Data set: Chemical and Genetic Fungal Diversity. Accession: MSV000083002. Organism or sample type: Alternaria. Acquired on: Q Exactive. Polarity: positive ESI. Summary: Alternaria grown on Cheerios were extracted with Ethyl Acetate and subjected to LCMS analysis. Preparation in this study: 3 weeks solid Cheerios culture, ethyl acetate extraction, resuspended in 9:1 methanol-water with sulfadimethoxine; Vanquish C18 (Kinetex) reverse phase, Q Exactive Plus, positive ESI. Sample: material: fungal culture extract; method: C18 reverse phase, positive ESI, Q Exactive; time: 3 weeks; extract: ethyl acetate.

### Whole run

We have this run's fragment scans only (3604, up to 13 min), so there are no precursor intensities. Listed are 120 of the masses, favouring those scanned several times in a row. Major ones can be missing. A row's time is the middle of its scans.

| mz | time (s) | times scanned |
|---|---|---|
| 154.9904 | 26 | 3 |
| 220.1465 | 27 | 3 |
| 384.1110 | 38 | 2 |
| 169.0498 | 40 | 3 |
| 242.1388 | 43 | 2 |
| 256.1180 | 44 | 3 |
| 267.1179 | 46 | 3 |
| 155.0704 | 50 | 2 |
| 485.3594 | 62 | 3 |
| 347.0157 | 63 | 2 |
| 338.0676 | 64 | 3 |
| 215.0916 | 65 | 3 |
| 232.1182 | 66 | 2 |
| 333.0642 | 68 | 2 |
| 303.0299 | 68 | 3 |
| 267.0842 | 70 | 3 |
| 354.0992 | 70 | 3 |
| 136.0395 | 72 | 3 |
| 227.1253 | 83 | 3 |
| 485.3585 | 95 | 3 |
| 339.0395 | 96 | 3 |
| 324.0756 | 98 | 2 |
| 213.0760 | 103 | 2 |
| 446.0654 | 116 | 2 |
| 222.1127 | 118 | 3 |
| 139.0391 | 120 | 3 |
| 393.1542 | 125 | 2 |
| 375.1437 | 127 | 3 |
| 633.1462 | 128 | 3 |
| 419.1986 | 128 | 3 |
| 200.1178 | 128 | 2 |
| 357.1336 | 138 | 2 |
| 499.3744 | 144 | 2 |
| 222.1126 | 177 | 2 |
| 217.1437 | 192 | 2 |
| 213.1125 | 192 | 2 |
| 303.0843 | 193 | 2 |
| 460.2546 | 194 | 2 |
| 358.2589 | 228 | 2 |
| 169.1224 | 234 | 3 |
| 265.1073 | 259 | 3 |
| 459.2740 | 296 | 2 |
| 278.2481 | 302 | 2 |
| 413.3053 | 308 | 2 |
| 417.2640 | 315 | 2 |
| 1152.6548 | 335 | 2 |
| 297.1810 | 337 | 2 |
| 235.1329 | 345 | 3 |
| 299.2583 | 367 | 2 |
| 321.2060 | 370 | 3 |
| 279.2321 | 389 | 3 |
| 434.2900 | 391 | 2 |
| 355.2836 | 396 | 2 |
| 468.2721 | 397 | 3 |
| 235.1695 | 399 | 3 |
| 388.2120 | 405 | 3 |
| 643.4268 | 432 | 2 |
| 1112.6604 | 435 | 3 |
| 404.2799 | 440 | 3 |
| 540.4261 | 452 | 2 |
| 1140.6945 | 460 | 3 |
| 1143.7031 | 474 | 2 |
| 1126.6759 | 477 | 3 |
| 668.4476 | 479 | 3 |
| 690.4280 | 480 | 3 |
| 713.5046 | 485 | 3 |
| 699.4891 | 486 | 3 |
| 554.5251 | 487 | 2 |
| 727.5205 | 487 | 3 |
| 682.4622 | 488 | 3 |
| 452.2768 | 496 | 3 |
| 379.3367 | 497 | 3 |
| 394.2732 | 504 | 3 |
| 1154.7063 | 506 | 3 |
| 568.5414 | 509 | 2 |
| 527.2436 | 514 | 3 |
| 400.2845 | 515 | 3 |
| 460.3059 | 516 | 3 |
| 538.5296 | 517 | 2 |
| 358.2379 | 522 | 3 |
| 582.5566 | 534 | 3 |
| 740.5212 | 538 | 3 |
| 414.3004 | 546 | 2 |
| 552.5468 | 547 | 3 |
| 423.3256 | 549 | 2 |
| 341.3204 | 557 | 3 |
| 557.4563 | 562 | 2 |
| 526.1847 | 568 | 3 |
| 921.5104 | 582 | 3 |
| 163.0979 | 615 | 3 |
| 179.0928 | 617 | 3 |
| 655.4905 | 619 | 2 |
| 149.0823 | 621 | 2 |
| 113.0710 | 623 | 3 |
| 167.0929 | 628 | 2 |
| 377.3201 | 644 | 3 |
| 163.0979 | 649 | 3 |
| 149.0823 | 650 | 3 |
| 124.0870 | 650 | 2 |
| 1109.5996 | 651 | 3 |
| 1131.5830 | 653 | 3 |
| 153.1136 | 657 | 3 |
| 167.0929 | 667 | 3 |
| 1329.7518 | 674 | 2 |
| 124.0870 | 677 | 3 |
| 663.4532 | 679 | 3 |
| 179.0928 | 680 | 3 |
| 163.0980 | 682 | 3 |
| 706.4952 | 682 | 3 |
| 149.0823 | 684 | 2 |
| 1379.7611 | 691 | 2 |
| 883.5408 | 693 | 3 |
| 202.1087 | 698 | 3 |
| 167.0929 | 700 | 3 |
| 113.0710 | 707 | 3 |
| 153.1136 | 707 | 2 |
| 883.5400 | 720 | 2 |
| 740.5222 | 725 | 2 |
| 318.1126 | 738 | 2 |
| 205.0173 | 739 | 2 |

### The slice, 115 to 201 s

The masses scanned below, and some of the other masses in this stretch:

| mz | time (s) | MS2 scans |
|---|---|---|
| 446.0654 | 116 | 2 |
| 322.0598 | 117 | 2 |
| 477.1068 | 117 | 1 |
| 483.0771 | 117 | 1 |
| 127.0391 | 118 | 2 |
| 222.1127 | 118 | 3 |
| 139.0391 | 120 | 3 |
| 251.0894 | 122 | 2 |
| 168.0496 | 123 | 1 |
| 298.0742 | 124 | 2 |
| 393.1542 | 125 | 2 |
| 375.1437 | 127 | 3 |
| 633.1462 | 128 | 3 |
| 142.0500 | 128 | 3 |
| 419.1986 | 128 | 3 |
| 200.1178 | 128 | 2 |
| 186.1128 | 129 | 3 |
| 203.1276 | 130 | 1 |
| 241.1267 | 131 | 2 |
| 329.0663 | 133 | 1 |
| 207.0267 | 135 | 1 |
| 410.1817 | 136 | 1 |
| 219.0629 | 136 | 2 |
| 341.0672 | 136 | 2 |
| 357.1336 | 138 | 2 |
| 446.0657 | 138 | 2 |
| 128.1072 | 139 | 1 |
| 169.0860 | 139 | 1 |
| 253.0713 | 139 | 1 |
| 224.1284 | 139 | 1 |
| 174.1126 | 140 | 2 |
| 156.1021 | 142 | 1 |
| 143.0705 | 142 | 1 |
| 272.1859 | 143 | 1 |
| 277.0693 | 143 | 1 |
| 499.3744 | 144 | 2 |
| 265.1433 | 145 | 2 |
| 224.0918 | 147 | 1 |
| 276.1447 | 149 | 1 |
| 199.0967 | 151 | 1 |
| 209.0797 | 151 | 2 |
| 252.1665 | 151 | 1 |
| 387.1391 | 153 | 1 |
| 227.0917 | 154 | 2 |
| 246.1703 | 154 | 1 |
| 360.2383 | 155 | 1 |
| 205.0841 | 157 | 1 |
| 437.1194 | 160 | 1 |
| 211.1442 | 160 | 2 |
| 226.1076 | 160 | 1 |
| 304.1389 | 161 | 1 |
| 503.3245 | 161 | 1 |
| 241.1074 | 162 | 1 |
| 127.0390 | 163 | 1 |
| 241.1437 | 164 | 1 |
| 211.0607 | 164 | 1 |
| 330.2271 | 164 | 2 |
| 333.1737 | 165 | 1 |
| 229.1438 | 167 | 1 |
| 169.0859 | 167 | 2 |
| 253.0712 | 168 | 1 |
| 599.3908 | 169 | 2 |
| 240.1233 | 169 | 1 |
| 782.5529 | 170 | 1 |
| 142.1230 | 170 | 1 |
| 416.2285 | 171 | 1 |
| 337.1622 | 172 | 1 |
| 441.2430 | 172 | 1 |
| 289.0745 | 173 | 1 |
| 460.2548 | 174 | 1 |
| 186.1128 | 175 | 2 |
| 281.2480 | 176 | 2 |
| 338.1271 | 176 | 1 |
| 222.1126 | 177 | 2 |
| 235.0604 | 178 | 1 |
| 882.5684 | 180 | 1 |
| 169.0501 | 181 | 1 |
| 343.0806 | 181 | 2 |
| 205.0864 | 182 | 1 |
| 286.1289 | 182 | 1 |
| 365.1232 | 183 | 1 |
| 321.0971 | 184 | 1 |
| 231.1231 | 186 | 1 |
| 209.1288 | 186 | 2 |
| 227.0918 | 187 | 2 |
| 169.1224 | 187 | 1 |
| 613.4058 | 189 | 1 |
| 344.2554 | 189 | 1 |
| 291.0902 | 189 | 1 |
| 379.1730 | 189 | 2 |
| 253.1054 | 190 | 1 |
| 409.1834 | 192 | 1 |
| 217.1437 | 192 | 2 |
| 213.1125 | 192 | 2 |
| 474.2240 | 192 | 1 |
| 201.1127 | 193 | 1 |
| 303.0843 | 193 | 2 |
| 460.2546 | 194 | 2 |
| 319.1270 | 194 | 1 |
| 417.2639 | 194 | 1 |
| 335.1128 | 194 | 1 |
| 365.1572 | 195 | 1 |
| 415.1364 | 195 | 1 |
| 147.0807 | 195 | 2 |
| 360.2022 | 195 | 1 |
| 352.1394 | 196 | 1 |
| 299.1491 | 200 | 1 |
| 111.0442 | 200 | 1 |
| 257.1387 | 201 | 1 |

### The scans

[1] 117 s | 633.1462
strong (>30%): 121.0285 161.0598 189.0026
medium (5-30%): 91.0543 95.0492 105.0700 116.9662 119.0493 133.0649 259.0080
Tentative formulas, best first: C29H29O16+ 0.83. Top candidate: [M+H]+ of C29H28O16. Assuming C29H29O16+: assigned ions: 259.0080 C9H7O9+, 189.0026 C6H5O7+, 161.0598 C10H9O2+, 133.0649 C9H9O+, 121.0285 C7H5O2+, 119.0493 C8H7O+, 105.0700 C8H9+, 95.0492 C6H7O+, 91.0543 C7H7+.

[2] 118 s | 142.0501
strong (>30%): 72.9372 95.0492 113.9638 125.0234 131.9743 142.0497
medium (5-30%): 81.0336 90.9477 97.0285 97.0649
The ion is C6H8NO3+. A better scan would help confirm this.

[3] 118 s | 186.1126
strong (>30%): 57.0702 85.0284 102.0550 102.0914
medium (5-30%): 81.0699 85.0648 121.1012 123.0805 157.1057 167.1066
Ion C9H16NO3+, likely [M+H]+ of C9H15NO3; structure open. (p = 0.81).
Annotated peaks: 123.0805: C8H11O+ (CH5NO2 lost); 102.0914: C5H12NO+ (C4H4O2 lost); 102.0550: C4H8NO2+ (C5H8O lost); 85.0648: C5H9O+; 85.0284: C4H5O2+; 81.0699: C6H9+; 57.0702: C4H9+
Possible structures for C9H15NO3 [M+H]+ (probability): CC(=O)CC(=O)NC(=O)CC(C)C (in silico) (0.07); 2-methyl-N-(3-oxobutanoyl)butanamide, CCC(C)C(=O)NC(=O)CC(C)=O (0.06); N-(3-oxobutanoyl)pentanamide, CCCCC(=O)NC(=O)CC(C)=O (0.04); none of these (0.83)

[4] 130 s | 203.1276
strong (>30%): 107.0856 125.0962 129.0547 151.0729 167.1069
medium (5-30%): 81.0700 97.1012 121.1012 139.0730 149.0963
Ion C10H19O4+, likely [M+H]+ of C10H18O4; structure open. (p = 0.91).
Annotated peaks: 167.1069: C10H15O2+ (2 H2O lost); 149.0963: C10H13O+ (3 H2O lost); 129.0547: C6H9O3+ (C4H10O lost); 125.0962: C8H13O+ (C2H6O3 lost); 107.0856: C8H11+; 97.1012: C7H13+; 81.0700: C6H9+

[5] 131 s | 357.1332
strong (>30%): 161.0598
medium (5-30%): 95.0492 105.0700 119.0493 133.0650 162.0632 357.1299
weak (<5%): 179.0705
The ion is C20H21O6+. (p = 1.00).
Annotated peaks: 357.1299: C20H21O6+ (precursor); 179.0705: C10H11O3+; 161.0598: C10H9O2+; 133.0650: C9H9O+; 119.0493: C8H7O+; 105.0700: C8H9+; 95.0492: C6H7O+

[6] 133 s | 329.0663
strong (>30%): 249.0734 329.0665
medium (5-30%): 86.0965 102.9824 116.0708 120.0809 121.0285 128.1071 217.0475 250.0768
Fragments with one fitting formula: 128.1071 C7H14NO+, 120.0809 C8H10N+, 116.0708 C5H10NO2+, 86.0965 C5H12N+.

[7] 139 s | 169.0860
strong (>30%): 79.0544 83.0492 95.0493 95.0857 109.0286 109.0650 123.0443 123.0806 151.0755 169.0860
The ion is C9H13O3+. (p = 0.99).
Annotated peaks: 169.0860: C9H13O3+ (precursor); 151.0755: C9H11O2+ (H2O lost); 123.0806: C8H11O+ (CH2O2 lost); 123.0443: C7H7O2+ (C2H6O lost); 109.0650: C7H9O+ (C2H4O2 lost); 109.0286: C6H5O2+ (C3H8O lost); 95.0857: C7H11+ (C2H2O3 lost); 95.0493: C6H7O+ (C3H6O2 lost); 83.0492: C5H7O+ (C4H6O2 lost); 79.0544: C6H7+ (C3H6O3 lost)

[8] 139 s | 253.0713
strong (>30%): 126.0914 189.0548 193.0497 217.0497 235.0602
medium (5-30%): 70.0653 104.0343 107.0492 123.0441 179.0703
Precursor loses H2O to 235.0602, 2 H2O to 217.0497, C2H4O2 to 193.0497, CH2O2 + H2O to 189.0548. Fragments with one fitting formula: 123.0441 C7H7O2+, 107.0492 C7H7O+, 104.0343 C3H6NO3+, 70.0653 C4H8N+.

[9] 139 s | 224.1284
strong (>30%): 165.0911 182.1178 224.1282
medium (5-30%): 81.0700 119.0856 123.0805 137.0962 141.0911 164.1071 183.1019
The ion is C12H18NO3+. (p = 0.99).
Annotated peaks: 224.1282: C12H18NO3+ (precursor); 183.1019: C10H15O3+ (C2H3N lost); 182.1178: C10H16NO2+ (C2H2O lost); 165.0911: C10H13O2+ (C2H5NO lost); 164.1071: C10H14NO+ (C2H4O2 lost); 141.0911: C8H13O2+ (C4H5NO lost); 137.0962: C9H13O+ (C3H5NO2 lost); 123.0805: C8H11O+; 119.0856: C9H11+; 81.0700: C6H9+

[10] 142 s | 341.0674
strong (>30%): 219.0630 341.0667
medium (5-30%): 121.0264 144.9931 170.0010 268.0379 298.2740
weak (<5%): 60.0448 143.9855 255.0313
Ion C13H18NaO7S+, likely [M+Na]+ of C13H18O7S; structure open. (p = 0.92).
Annotated peaks: 341.0667: C13H18NaO7S+ (precursor); 268.0379: C10H13NaO5S+•; 255.0313: C11H11O5S+; 219.0630: C10H12NaO4+; 144.9931: C3H6NaO3S+; 121.0264: C5H6NaO2+

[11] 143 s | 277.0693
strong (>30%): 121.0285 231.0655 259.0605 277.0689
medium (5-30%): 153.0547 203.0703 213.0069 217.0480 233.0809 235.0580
Precursor loses C2H2O to 235.0580, C2H4O2 to 217.0480. Fragments with one fitting formula: 153.0547 C8H9O3+. Tentative formulas, best first: C9H14ClN4O4+ 0.10.

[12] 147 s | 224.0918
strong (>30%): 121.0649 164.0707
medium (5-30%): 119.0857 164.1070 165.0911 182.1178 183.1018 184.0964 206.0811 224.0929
The ion is C11H14NO4+. (p = 0.98).
Annotated peaks: 224.0929: C11H14NO4+ (precursor); 206.0811: C11H12NO3+ (H2O lost); 165.0911: C10H13O2+ (CHNO2 lost); 164.0707: C9H10NO2+ (C2H4O2 lost); 121.0649: C8H9O+; 119.0857: C9H11+

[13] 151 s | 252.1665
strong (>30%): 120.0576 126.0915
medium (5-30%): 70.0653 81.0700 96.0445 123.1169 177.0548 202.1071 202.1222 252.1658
Fragments with one fitting formula: 126.0915 C7H12NO+, 123.1169 C9H15+, 81.0700 C6H9+, 70.0653 C4H8N+.

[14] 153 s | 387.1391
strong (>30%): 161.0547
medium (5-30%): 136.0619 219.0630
Fragments with one fitting formula: 136.0619 C5H6N5+. Tentative formulas, best first: C15H20N6NaO5+ 0.12.

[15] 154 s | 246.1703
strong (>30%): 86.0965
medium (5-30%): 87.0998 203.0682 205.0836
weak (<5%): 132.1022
The ion is C12H24NO4+. (p = 0.99). Class: Carboxylic acids and derivatives.
Annotated peaks: 132.1022: C6H14NO2+; 86.0965: C5H12N+

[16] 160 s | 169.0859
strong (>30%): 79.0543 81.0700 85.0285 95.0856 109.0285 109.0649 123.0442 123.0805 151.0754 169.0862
The ion is C9H13O3+. (p = 0.99).
Annotated peaks: 169.0862: C9H13O3+ (precursor); 151.0754: C9H11O2+ (H2O lost); 123.0805: C8H11O+ (CH2O2 lost); 123.0442: C7H7O2+ (C2H6O lost); 109.0649: C7H9O+ (C2H4O2 lost); 109.0285: C6H5O2+ (C3H8O lost); 95.0856: C7H11+ (C2H2O3 lost); 85.0285: C4H5O2+ (C5H8O lost); 81.0700: C6H9+ (C3H4O3 lost); 79.0543: C6H7+ (C3H6O3 lost)

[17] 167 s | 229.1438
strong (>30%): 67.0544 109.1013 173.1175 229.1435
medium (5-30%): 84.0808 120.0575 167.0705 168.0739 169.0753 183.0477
Fragments with one fitting formula: 173.1175 C9H17O3+, 109.1013 C8H13+, 84.0808 C5H10N+, 67.0544 C5H7+.

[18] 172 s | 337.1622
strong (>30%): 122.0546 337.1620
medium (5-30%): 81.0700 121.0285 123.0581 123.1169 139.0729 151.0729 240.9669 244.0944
Best ion formula, uncertain: C16H26NaO6+. This ion alone may not settle the call.

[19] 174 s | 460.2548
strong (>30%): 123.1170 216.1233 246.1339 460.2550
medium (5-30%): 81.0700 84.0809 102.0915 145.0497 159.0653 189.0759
Best ion formula, uncertain: C22H38NO9+. (p = 0.87).
Annotated peaks: 460.2550: C22H38NO9+ (precursor); 246.1339: C11H20NO5+; 216.1233: C10H18NO4+; 189.0759: C8H13O5+; 159.0653: C7H11O4+; 145.0497: C6H9O4+; 123.1170: C9H15+; 102.0915: C5H12NO+; 84.0809: C5H10N+; 81.0700: C6H9+

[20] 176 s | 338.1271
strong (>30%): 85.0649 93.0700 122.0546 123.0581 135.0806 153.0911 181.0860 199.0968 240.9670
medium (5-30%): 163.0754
Ion C13H24NO7S+, likely [M+NH4]+ of C13H20O7S; structure open. (p = 0.96).
Annotated peaks: 199.0968: C10H15O4+; 181.0860: C10H13O3+; 163.0754: C10H11O2+; 153.0911: C9H13O2+; 135.0806: C9H11O+; 93.0700: C7H9+; 85.0649: C5H9O+

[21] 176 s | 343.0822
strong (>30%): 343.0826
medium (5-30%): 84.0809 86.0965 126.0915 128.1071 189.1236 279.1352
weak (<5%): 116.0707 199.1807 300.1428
Fragments with one fitting formula: 128.1071 C7H14NO+, 126.0915 C7H12NO+, 116.0707 C5H10NO2+, 86.0965 C5H12N+, 84.0809 C5H10N+.

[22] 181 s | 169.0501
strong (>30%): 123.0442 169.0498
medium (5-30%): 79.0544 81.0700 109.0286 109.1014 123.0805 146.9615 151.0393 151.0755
Precursor loses H2O to 151.0393, CH2O2 to 123.0442, C2H4O2 to 109.0286. Fragments with one fitting formula: 123.0442 C7H7O2+, 109.0286 C6H5O2+, 81.0700 C6H9+, 79.0544 C6H7+.

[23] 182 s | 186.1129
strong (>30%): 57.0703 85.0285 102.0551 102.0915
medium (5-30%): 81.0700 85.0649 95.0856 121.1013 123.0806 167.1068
Ion C9H16NO3+, likely [M+H]+ of C9H15NO3; structure open. (p = 0.82).
Annotated peaks: 123.0806: C8H11O+ (CH5NO2 lost); 102.0915: C5H12NO+ (C4H4O2 lost); 102.0551: C4H8NO2+ (C5H8O lost); 95.0856: C7H11+ (C2H5NO3 lost); 85.0649: C5H9O+; 85.0285: C4H5O2+; 81.0700: C6H9+; 57.0703: C4H9+
Possible structures for C9H15NO3 [M+H]+ (probability): CC(=O)CC(=O)NC(=O)CC(C)C (in silico) (0.07); 2-methyl-N-(3-oxobutanoyl)butanamide, CCC(C)C(=O)NC(=O)CC(C)=O (0.06); N-(3-oxobutanoyl)pentanamide, CCCCC(=O)NC(=O)CC(C)=O (0.04); none of these (0.83)

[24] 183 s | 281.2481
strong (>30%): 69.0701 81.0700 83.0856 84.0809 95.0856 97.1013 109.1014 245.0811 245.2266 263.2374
Precursor loses H2O to 263.2374, 2 H2O to 245.2266. Fragments with one fitting formula: 109.1014 C8H13+, 97.1013 C7H13+, 95.0856 C7H11+, 83.0856 C6H11+, 81.0700 C6H9+, 69.0701 C5H9+.

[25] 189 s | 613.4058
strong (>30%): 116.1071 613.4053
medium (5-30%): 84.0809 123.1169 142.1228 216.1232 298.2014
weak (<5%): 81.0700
Ion C32H57N2O9+, likely [M+H]+ of C32H56N2O9; structure open. (p = 0.78).
Annotated peaks: 613.4053: C32H57N2O9+ (precursor); 298.2014: C16H28NO4+; 216.1232: C10H18NO4+; 142.1228: C8H16NO+; 123.1169: C9H15+; 116.1071: C6H14NO+; 84.0809: C5H10N+; 81.0700: C6H9+

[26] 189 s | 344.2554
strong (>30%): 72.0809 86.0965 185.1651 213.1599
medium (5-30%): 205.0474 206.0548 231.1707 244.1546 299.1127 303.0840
Ion C17H34N3O4+, likely [M+H]+ of C17H33N3O4; structure open. (p = 0.95). Class: Polypeptides.
Annotated peaks: 244.1546: C12H22NO4+; 231.1707: C11H23N2O3+; 213.1599: C11H21N2O2+; 185.1651: C10H21N2O+; 86.0965: C5H12N+; 72.0809: C4H10N+
Possible structures for C17H33N3O4 [M+H]+ (probability): Val-Ile-Ile, CCC(C)C(NC(=O)C(NC(=O)C(N)C(C)C)C(C)CC)C(=O)O (0.06); Val-Ile-Leu, CCC(C)C(NC(=O)C(N)C(C)C)C(=O)NC(CC(C)C)C(=O)O (0.04); Val-Leu-Ile, CCC(C)C(NC(=O)C(CC(C)C)NC(=O)C(N)C(C)C)C(=O)O (0.03); none of these (0.87)

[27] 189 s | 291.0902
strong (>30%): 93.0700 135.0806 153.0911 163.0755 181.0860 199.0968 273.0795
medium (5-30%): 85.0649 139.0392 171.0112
Ion C12H19O6S+, likely [M+H]+ of C12H18O6S; structure open. (p = 0.84).
Annotated peaks: 273.0795: C12H17O5S+ (H2O lost); 199.0968: C10H15O4+ (C2H4O2S lost); 181.0860: C10H13O3+; 171.0112: C7H7O3S+; 163.0755: C10H11O2+; 153.0911: C9H13O2+; 139.0392: C7H7O3+; 135.0806: C9H11O+; 93.0700: C7H9+; 85.0649: C5H9O+

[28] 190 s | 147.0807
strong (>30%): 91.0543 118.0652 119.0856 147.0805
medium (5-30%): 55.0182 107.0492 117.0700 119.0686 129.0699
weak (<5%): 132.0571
The ion is C10H11O+. (p = 1.00).
Annotated peaks: 147.0805: C10H11O+ (precursor); 132.0571: C9H8O+•; 129.0699: C10H9+ (H2O lost); 119.0856: C9H11+ (CO lost); 117.0700: C9H9+ (CH2O lost); 107.0492: C7H7O+ (C3H4 lost); 91.0543: C7H7+ (C3H4O lost); 55.0182: C3H3O+ (C7H8 lost)

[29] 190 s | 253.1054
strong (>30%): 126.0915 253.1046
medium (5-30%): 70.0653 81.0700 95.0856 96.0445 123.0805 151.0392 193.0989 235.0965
Fragments with one fitting formula: 123.0805 C8H11O+, 96.0445 C5H6NO+, 95.0856 C7H11+, 81.0700 C6H9+, 70.0653 C4H8N+. Tentative formulas, best first: C7H18N4O4P+ 0.34.

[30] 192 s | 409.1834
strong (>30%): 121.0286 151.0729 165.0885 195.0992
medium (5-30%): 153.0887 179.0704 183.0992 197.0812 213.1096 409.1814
Tentative formulas, best first: C19H30NaO8+ 0.38.

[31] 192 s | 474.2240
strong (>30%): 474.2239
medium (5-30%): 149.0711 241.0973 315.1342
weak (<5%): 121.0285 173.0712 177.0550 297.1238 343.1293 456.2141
Best ion formula, uncertain: C24H32N3O7+. (p = 0.74).
Annotated peaks: 474.2239: C24H32N3O7+ (precursor); 456.2141: C24H30N3O6+ (H2O lost); 343.1293: C18H19N2O5+; 315.1342: C17H19N2O4+; 297.1238: C17H17N2O3+; 241.0973: C14H13N2O2+; 177.0550: C10H9O3+; 173.0712: C10H9N2O+; 149.0711: C8H9N2O+; 121.0285: C7H5O2+

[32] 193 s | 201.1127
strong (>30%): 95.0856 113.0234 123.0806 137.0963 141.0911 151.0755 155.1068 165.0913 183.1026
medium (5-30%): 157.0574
Precursor loses H2O to 183.1026, 2 H2O to 165.0913, CH2O2 to 155.1068, C2H4O2 to 141.0911. Fragments with one fitting formula: 155.1068 C9H15O2+, 141.0911 C8H13O2+, 137.0963 C9H13O+, 123.0806 C8H11O+, 113.0234 C5H5O3+, 95.0856 C7H11+.

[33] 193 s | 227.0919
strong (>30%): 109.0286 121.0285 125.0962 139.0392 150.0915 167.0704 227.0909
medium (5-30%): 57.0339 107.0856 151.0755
Ion C11H15O5+, likely [M+H]+ of C11H14O5; structure open. (p = 0.76).
Annotated peaks: 227.0909: C11H15O5+ (precursor); 167.0704: C9H11O3+ (C2H4O2 lost); 151.0755: C9H11O2+ (C2H4O3 lost); 139.0392: C7H7O3+ (C4H8O2 lost); 125.0962: C8H13O+; 121.0285: C7H5O2+; 109.0286: C6H5O2+; 107.0856: C8H11+; 57.0339: C3H5O+

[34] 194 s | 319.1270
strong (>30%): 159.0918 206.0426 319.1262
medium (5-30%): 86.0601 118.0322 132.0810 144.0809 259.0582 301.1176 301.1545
Ion C14H20N2NaO5+, likely [M+Na]+ of C14H20N2O5; structure open. A better scan would help confirm this. (p = 0.72).
Annotated peaks: 319.1262: C14H20N2NaO5+ (precursor); 259.0582: C12H12NaO5+ (C2H8N2 lost); 206.0426: C8H9NNaO4+; 159.0918: C10H11N2+; 144.0809: C10H10N+; 132.0810: C9H10N+; 86.0601: C4H8NO+

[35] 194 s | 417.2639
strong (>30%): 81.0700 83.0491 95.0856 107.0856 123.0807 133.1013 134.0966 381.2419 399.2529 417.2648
Ion C25H37O5+, likely [M+H]+ of C25H36O5; structure open. A better scan would help confirm this. (p = 0.78).
Annotated peaks: 417.2648: C25H37O5+ (precursor); 399.2529: C25H35O4+ (H2O lost); 381.2419: C25H33O3+ (2 H2O lost); 133.1013: C10H13+; 123.0807: C8H11O+; 107.0856: C8H11+; 95.0856: C7H11+; 83.0491: C5H7O+; 81.0700: C6H9+

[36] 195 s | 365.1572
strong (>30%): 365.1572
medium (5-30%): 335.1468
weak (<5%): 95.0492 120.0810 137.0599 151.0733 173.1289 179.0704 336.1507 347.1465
Ion C17H26NaO7+, likely [M+Na]+ of C17H26O7; structure open. A better scan would help confirm this. (p = 0.75).
Annotated peaks: 365.1572: C17H26NaO7+ (precursor); 347.1465: C17H24NaO6+ (H2O lost); 335.1468: C16H24NaO6+ (CH2O lost); 179.0704: C10H11O3+; 151.0733: C7H12NaO2+; 137.0599: C8H9O2+; 95.0492: C6H7O+

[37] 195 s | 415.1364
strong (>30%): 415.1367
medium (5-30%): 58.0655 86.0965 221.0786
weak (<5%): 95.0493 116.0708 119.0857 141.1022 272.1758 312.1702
Fragments with one fitting formula: 141.1022 C7H13N2O+, 119.0857 C9H11+, 116.0708 C5H10NO2+, 95.0493 C6H7O+, 86.0965 C5H12N+, 58.0655 C3H8N+.

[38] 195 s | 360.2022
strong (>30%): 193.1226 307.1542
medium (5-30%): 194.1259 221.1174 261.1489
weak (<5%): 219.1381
Comes out with scan 36, and together they fit one molecule, C17H26O7, as [M+Na]+ there and [M+NH4]+ here. The ion is then C17H30NO7+.
Annotated peaks: 307.1542: C17H23O5+ (2 H2O + NH3 lost); 261.1489: C16H21O3+; 219.1381: C14H19O2+; 193.1226: C12H17O2+

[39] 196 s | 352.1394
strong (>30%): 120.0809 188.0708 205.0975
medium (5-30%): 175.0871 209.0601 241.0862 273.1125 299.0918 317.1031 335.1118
Best ion formula, uncertain: C17H22NO7+. (p = 0.61).
Annotated peaks: 335.1118: C17H19O7+ (NH3 lost); 317.1031: C17H17O6+ (H2O + NH3 lost); 299.0918: C17H15O5+ (2 H2O + NH3 lost); 273.1125: C16H17O4+ (CH5NO3 lost); 241.0862: C15H13O3+; 209.0601: C14H9O2+; 188.0708: C11H10NO2+

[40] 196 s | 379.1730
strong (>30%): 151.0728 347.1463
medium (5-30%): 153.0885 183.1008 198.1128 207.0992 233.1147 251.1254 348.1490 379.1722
Best ion formula, uncertain: C18H28NaO7+. This ion alone may not settle the call. (p = 0.62).
Annotated peaks: 379.1722: C18H28NaO7+ (precursor); 347.1463: C17H24NaO6+ (CH4O lost); 251.1254: C12H20NaO4+; 233.1147: C12H18NaO3+; 207.0992: C10H16NaO3+; 183.1008: C10H15O3+; 153.0885: C7H14NaO2+; 151.0728: C7H12NaO2+

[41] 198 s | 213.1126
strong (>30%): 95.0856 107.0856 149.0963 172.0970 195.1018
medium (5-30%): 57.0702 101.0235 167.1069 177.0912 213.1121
Precursor loses H2O to 195.1018, 2 H2O to 177.0912, CH2O2 to 167.1069, CH2O2 + H2O to 149.0963. Fragments with one fitting formula: 172.0970 C8H14NO3+, 149.0963 C10H13O+, 107.0856 C8H11+, 101.0235 C4H5O3+, 95.0856 C7H11+, 57.0702 C4H9+.

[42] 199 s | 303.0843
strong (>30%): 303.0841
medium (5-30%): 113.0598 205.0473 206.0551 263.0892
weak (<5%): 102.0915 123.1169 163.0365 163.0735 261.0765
Ion C14H16NaO6+, likely [M+Na]+ of C14H16O6; structure open. (p = 0.80).
Annotated peaks: 303.0841: C14H16NaO6+ (precursor); 261.0765: C14H13O5+; 206.0551: C9H11NaO4+•; 205.0473: C9H10NaO4+ (C5H6O2 lost); 163.0735: C8H12NaO2+; 163.0365: C7H8NaO3+; 113.0598: C6H9O2+

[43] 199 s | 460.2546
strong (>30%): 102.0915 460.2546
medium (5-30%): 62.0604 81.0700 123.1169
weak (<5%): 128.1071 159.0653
Best ion formula, uncertain: C22H38NO9+. A better scan would help confirm this. (p = 0.69).
Annotated peaks: 460.2546: C22H38NO9+ (precursor); 159.0653: C7H11O4+; 128.1071: C7H14NO+; 123.1169: C9H15+; 102.0915: C5H12NO+; 81.0700: C6H9+; 62.0604: C2H8NO+
Possible structures for C22H37NO9 [M+H]+ (probability): COC(=O)CCC(=O)OCCOC(=O)CCC(=O)OCCN1C(C)(C)CC(O)CC1(C)C (in silico) (0.11); none of these (0.89)

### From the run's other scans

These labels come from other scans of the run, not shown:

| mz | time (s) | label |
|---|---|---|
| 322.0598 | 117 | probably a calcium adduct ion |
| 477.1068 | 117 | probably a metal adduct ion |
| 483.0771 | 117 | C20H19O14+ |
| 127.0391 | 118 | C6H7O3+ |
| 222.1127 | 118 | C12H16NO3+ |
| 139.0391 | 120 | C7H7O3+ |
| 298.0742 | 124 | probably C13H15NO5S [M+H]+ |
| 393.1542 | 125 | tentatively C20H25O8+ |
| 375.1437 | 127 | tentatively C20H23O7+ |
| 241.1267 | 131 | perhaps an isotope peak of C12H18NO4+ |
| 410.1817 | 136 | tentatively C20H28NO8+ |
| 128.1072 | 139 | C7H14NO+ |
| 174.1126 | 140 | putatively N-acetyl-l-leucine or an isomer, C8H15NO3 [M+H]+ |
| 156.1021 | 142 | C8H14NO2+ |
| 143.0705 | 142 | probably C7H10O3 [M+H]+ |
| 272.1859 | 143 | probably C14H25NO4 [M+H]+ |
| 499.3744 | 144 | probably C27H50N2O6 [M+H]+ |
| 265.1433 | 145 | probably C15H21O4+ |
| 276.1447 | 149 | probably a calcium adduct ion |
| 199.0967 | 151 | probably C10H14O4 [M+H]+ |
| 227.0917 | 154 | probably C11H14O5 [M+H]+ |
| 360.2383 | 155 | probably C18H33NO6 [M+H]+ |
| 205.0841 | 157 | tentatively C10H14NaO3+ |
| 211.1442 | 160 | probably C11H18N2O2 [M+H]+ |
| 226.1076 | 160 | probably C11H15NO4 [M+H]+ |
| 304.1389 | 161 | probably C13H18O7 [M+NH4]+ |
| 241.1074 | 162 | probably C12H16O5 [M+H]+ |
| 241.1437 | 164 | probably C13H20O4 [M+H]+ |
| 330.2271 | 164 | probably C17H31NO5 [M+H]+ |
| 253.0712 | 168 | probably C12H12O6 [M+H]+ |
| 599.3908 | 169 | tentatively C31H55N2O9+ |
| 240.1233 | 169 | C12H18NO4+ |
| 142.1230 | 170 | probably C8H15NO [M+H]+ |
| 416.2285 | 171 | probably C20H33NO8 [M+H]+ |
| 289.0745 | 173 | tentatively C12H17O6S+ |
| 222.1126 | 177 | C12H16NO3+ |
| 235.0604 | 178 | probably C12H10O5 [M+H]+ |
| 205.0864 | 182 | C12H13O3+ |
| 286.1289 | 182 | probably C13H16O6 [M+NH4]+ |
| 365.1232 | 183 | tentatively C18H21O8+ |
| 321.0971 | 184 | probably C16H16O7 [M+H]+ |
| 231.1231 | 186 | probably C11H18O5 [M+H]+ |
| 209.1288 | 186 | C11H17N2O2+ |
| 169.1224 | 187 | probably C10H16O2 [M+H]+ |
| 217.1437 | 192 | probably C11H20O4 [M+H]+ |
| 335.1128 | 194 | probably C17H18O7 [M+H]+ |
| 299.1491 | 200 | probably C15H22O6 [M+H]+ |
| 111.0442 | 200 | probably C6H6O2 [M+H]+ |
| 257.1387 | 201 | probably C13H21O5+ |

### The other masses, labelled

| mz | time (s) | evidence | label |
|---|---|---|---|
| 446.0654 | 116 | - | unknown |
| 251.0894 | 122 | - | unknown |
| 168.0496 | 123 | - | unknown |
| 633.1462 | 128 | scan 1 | unknown |
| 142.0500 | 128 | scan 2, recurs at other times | probably C6H8NO3+ (perhaps background, or a peak's tail) |
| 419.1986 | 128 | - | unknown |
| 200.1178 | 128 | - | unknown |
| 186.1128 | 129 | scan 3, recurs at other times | probably C9H15NO3 [M+H]+ (perhaps background, or a peak's tail) |
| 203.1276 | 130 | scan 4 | probably C10H18O4 [M+H]+ |
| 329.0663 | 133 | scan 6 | unknown |
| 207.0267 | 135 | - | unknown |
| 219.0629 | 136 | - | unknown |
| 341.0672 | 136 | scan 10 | probably C13H18O7S [M+Na]+ |
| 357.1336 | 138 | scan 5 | C20H21O6+ |
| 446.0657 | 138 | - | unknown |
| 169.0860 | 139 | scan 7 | C9H13O3+ |
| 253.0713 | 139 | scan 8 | unknown |
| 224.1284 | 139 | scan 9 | C12H18NO3+ |
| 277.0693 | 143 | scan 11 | unknown |
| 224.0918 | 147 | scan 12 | C11H14NO4+ |
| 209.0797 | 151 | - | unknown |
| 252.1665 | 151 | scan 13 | unknown |
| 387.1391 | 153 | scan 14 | unknown |
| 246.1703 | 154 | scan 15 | C12H24NO4+ |
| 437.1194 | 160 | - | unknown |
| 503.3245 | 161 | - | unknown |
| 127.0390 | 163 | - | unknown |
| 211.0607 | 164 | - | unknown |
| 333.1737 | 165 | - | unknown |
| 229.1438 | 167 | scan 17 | unknown |
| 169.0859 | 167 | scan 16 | C9H13O3+ |
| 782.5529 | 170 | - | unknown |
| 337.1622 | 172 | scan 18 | tentatively C16H26NaO6+ |
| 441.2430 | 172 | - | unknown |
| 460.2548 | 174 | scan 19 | tentatively C22H38NO9+ |
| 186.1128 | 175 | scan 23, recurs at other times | probably C9H15NO3 [M+H]+ (perhaps background, or a peak's tail) |
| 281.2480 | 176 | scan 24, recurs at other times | unknown (perhaps background, or a peak's tail) |
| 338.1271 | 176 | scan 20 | probably C13H20O7S [M+NH4]+ |
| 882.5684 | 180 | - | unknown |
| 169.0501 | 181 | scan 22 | unknown |
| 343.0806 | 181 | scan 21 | unknown |
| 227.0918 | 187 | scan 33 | probably C11H14O5 [M+H]+ |
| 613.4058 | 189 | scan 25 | probably C32H56N2O9 [M+H]+ |
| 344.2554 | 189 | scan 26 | probably C17H33N3O4 [M+H]+ |
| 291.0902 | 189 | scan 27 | probably C12H18O6S [M+H]+ |
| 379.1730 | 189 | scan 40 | tentatively C18H28NaO7+ |
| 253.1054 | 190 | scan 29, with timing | probably [M+Na]+ of the molecule that gives 231.1231 (C11H18O5) |
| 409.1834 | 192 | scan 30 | unknown |
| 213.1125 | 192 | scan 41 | unknown |
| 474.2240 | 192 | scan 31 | tentatively C24H32N3O7+ |
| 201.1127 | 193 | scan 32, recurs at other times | unknown (perhaps background, or a peak's tail) |
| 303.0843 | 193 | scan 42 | probably C14H16O6 [M+Na]+ |
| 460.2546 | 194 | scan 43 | tentatively C22H38NO9+ |
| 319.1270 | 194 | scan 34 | probably C14H20N2O5 [M+Na]+ |
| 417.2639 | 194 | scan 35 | probably C25H36O5 [M+H]+ |
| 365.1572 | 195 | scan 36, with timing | probably [M+Na]+ of the molecule that gives 360.2022 (C17H26O7) |
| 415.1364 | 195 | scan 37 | unknown |
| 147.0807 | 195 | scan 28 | C10H11O+ |
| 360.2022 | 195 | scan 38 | probably C17H26O7 [M+NH4]+ |
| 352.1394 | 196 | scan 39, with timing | probably [M+NH4]+ of the molecule that gives 335.1128 (C17H18O7) |

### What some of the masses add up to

- At 186 s, 2 masses probably come from one molecule, C11H18O5: 231.1231 [M+H]+ and 253.1054 [M+Na]+.
- At 194 s, 2 masses probably come from one molecule, C17H18O7: 335.1128 [M+H]+ and 352.1394 [M+NH4]+.
- At 195 s, 2 masses probably come from one molecule, C17H26O7: 360.2022 [M+NH4]+ and 365.1572 [M+Na]+.